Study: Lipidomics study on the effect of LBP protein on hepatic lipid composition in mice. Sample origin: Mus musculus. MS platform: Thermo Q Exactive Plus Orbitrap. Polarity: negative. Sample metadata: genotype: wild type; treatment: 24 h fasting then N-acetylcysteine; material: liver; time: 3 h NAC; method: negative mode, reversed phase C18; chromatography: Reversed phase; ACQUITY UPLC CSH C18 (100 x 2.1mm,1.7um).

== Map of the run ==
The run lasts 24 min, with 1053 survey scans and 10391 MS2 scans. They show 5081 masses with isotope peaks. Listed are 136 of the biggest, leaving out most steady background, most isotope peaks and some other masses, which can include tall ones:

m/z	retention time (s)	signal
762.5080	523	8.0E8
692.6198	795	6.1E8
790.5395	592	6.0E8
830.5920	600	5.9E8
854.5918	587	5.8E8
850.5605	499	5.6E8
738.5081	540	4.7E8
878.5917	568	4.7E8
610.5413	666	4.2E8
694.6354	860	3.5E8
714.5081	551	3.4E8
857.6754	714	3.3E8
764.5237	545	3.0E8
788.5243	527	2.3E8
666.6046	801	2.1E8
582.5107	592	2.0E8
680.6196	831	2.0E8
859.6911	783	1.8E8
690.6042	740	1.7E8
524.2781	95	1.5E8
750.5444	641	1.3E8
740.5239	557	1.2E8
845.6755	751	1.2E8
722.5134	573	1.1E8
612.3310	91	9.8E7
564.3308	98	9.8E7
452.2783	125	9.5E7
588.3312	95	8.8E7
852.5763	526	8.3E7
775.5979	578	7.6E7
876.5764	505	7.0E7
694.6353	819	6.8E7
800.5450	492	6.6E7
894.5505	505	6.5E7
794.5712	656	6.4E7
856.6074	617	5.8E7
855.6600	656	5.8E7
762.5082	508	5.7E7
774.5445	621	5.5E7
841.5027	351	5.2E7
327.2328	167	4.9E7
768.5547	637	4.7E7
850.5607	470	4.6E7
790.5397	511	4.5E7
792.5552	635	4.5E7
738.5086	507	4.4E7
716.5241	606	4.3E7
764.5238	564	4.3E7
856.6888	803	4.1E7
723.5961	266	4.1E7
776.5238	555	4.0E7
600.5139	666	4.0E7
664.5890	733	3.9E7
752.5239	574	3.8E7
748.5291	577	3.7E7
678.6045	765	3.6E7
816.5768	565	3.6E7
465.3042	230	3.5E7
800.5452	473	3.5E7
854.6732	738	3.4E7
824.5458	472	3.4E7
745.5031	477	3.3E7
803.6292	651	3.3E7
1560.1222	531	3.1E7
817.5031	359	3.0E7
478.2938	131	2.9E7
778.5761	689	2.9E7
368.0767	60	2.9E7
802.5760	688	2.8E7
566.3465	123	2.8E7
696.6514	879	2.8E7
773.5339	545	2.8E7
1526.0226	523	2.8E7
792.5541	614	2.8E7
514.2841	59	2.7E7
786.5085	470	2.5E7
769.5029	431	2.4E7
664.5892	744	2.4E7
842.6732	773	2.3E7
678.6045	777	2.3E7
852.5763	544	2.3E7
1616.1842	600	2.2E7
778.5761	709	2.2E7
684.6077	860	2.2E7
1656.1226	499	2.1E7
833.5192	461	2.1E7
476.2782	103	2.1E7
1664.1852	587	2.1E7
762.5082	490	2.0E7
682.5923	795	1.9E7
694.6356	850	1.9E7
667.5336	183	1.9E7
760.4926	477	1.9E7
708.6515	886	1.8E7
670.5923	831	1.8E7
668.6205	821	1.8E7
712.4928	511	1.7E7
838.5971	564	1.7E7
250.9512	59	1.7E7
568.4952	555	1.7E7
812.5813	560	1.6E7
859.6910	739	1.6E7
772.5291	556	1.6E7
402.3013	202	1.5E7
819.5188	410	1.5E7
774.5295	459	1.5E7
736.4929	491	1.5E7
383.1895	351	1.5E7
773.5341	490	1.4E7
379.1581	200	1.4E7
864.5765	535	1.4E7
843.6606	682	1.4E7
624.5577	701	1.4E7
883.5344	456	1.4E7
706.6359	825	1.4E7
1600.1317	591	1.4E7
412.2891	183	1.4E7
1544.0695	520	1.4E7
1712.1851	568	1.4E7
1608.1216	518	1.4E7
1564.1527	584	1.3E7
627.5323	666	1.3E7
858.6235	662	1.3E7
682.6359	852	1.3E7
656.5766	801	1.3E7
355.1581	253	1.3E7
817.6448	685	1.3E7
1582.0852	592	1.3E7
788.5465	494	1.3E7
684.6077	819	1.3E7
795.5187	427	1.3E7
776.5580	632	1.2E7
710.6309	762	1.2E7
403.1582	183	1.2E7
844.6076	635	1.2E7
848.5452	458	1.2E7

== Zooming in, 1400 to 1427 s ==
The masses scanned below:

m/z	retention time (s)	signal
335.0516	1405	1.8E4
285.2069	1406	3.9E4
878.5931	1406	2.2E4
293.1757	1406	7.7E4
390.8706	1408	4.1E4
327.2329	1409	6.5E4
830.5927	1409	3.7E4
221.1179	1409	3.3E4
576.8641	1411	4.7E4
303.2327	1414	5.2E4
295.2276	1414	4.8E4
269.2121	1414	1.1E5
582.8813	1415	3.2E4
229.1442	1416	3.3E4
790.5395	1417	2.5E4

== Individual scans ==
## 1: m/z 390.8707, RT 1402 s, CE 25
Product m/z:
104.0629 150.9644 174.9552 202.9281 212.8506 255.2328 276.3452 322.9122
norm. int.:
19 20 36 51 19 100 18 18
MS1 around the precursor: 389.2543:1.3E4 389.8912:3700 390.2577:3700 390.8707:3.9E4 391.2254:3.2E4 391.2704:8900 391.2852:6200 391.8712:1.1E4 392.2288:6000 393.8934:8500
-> Reads as inorganic or metal-containing ion. (p = 0.80) The spectrum may be mixed.

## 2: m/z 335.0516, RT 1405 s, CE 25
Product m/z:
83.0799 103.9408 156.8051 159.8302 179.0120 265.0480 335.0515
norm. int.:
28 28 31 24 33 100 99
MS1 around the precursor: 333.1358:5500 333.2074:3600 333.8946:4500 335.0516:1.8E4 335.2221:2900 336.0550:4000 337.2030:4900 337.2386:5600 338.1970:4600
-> [M-H]- of C15H10F6O2; best candidate, uncertain: Bisphenol AF, Oc1ccc(C(c2ccc(O)cc2)(C(F)(F)F)C(F)(F)F)cc1. (p = 0.62).
Ranked candidates for C15H10F6O2 [M-H]-: 0.62 Bisphenol AF, Oc1ccc(C(c2ccc(O)cc2)(C(F)(F)F)C(F)(F)F)cc1; 0.10 Oc1ccccc1C(c1ccccc1O)(C(F)(F)F)C(F)(F)F; 0.03 O=C1C=CC(C(c2ccc(O)cc2)(C(F)(F)F)C(F)(F)F)=CC1; 0.25 none of these
Assigned peaks: 265.0480 = C14H8F3O2-; 335.0515 = C15H9F6O2- precursor

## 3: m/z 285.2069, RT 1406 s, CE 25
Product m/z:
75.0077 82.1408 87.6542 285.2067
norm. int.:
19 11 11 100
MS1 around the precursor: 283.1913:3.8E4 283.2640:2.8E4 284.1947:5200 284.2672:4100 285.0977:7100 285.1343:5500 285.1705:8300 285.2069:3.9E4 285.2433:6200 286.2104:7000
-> Best ion formula, uncertain: C16H29O4-. This scan alone may not settle the call.

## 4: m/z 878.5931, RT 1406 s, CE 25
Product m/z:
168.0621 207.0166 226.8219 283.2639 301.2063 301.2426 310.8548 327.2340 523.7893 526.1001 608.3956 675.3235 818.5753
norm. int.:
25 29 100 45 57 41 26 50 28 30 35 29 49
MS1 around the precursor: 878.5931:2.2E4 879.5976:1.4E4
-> Best ion formula, uncertain: C49H85NO10P-.

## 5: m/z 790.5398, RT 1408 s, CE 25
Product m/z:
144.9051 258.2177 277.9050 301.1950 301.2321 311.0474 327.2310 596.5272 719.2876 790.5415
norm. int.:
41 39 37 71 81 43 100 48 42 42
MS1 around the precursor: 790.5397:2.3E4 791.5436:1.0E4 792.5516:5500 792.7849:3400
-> Probably PE 40:6, C45H78NO8P, as [M-H]-.

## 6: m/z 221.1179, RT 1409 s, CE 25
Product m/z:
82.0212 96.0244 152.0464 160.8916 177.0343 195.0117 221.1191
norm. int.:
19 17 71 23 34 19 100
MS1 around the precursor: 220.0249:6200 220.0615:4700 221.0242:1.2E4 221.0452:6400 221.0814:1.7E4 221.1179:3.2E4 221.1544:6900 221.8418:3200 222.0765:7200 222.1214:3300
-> Best ion formula, uncertain: C13H17O3-. This scan alone may not settle the call. The spectrum may be mixed.

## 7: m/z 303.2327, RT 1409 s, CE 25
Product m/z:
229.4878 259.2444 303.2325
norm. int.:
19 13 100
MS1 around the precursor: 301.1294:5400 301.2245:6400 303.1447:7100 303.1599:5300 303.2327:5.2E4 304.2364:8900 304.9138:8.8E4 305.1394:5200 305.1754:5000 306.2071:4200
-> The ion is C20H31O2-. This scan alone may not settle the call.

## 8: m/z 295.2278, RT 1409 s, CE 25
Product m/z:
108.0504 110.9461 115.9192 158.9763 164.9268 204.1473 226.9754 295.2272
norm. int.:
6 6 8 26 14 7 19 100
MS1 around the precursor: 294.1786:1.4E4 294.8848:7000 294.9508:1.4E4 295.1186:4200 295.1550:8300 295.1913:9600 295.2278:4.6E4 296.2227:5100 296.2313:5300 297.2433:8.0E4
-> Reads as inorganic or metal-containing ion. This scan alone may not settle the call. (p = 0.78)

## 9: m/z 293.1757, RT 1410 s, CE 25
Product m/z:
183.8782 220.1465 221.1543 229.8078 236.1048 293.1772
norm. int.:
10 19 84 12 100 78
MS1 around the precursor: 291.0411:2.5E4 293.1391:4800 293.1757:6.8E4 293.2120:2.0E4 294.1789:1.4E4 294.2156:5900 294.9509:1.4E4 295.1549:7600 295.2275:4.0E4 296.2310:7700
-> Likely formula C17H26O4 ([M-H]-, ion C17H25O4-). (p = 0.98).
Ranked candidates for C17H26O4 [M-H]-: 0.36 CC(C)(C)C1=CC(O)(CCC(=O)O)C=C(C(C)(C)C)C1=O; 0.04 CCOC(=O)C1=CC(O)(C(C)(C)C)C(=O)C(C(C)(C)C)=C1; 0.04 (3,5-ditert-butyl-4-hydroxyphenyl) 3-hydroxypropanoate, CC(C)(C)c1cc(OC(=O)CCO)cc(C(C)(C)C)c1O; 0.56 none of these
Assigned peaks: 220.1465 = C14H20O2-•; 221.1543 = C14H21O2-; 236.1048 = C13H16O4-•; 293.1772 = C17H25O4- precursor

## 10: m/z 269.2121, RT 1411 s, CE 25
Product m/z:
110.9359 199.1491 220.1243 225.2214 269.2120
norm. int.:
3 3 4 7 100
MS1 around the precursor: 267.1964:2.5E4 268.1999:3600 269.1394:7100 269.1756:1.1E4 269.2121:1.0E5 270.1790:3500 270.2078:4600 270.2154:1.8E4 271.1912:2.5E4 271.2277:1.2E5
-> The ion is C16H29O3-. (p = 0.92).
Assigned peaks: 199.1491 = C15H19-; 225.2214 = C15H29O-; 269.2120 = C16H29O3- precursor

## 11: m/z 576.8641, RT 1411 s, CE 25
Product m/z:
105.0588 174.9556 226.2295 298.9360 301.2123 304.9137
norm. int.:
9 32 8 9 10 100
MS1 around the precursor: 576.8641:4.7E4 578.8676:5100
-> Reads as inorganic or metal-containing ion. (p = 0.65)

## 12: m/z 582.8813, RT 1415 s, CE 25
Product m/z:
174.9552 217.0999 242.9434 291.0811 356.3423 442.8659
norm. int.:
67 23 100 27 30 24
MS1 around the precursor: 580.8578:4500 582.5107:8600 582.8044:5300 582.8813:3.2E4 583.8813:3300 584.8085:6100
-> Reads as inorganic or metal-containing ion. This scan alone may not settle the call. (p = 0.78)

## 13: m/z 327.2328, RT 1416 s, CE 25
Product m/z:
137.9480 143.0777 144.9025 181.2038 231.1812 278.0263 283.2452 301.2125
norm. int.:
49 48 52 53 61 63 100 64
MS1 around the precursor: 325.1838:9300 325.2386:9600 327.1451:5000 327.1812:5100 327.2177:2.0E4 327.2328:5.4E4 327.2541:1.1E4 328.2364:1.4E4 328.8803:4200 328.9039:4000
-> Best ion formula, uncertain: C22H31O2-. This scan alone may not settle the call. Some main peaks are unassigned, so the spectrum may be mixed.

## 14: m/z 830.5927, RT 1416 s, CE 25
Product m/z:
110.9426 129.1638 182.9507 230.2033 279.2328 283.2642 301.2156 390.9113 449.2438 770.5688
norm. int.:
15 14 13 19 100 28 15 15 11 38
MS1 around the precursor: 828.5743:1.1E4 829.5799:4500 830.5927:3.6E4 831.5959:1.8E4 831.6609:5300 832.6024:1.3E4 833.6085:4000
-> phosphatidylcholine; PC 18:0_18:2; C44H84NO8P; [M+HCOO]-.
Assigned peaks: 129.1638 = C9H21-; 279.2328 = C18H31O2-; 283.2642 = C18H35O2-; 770.5688 = C43H81NO8P-

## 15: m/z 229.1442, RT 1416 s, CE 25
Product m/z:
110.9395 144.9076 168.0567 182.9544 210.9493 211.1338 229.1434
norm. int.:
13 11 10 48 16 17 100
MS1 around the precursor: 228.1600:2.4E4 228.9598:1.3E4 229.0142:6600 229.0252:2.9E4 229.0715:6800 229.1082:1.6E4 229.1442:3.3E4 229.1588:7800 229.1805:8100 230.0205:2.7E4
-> Losses from the precursor: H2O to 211.1338. The spectrum may be mixed.

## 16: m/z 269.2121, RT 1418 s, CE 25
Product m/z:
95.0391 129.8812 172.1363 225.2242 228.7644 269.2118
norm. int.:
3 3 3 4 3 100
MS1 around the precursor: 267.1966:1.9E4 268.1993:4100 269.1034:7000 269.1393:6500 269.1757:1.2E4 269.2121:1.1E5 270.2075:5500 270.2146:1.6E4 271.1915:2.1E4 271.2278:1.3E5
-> The ion is C16H29O3-. This scan alone may not settle the call.

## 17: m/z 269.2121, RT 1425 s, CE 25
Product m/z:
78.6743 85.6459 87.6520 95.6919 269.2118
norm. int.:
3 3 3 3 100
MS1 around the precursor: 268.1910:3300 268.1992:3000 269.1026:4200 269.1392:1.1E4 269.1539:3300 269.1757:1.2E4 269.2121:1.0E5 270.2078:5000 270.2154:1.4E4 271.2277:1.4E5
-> Best ion formula, uncertain: C16H29O3-. This scan alone may not settle the call.

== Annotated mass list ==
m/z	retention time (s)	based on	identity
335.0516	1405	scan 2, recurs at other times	tentatively Bisphenol AF, C15H10F6O2 [M-H]-, usually a lab contaminant (perhaps background, or a peak's tail)
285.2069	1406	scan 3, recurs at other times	tentatively C16H29O4- (perhaps background, or a peak's tail)
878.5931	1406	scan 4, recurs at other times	tentatively C49H85NO10P- (perhaps background, or a peak's tail)
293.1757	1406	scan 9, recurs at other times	probably C17H26O4 [M-H]- (perhaps background, or a peak's tail)
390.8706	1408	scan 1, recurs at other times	probably an inorganic or metal-containing ion (perhaps background, or a peak's tail)
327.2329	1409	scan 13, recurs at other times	tentatively C22H31O2- (the spectrum may be mixed) (perhaps background, or a peak's tail)
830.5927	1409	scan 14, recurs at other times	PC 18:0_18:2, C44H84NO8P [M+HCOO]- (perhaps background, or a peak's tail)
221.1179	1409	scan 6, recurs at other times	tentatively C13H17O3- (the spectrum may be mixed) (perhaps background, or a peak's tail)
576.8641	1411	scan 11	probably an inorganic or metal-containing ion
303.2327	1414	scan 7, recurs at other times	probably C20H31O2- (perhaps background, or a peak's tail)
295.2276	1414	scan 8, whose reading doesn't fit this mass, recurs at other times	unknown (perhaps background, or a peak's tail)
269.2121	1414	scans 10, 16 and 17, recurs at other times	C16H29O3- (perhaps background, or a peak's tail)
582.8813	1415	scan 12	probably an inorganic or metal-containing ion
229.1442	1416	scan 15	unknown
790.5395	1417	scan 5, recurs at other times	likely PE 40:6, C45H78NO8P [M-H]- (perhaps background, or a peak's tail)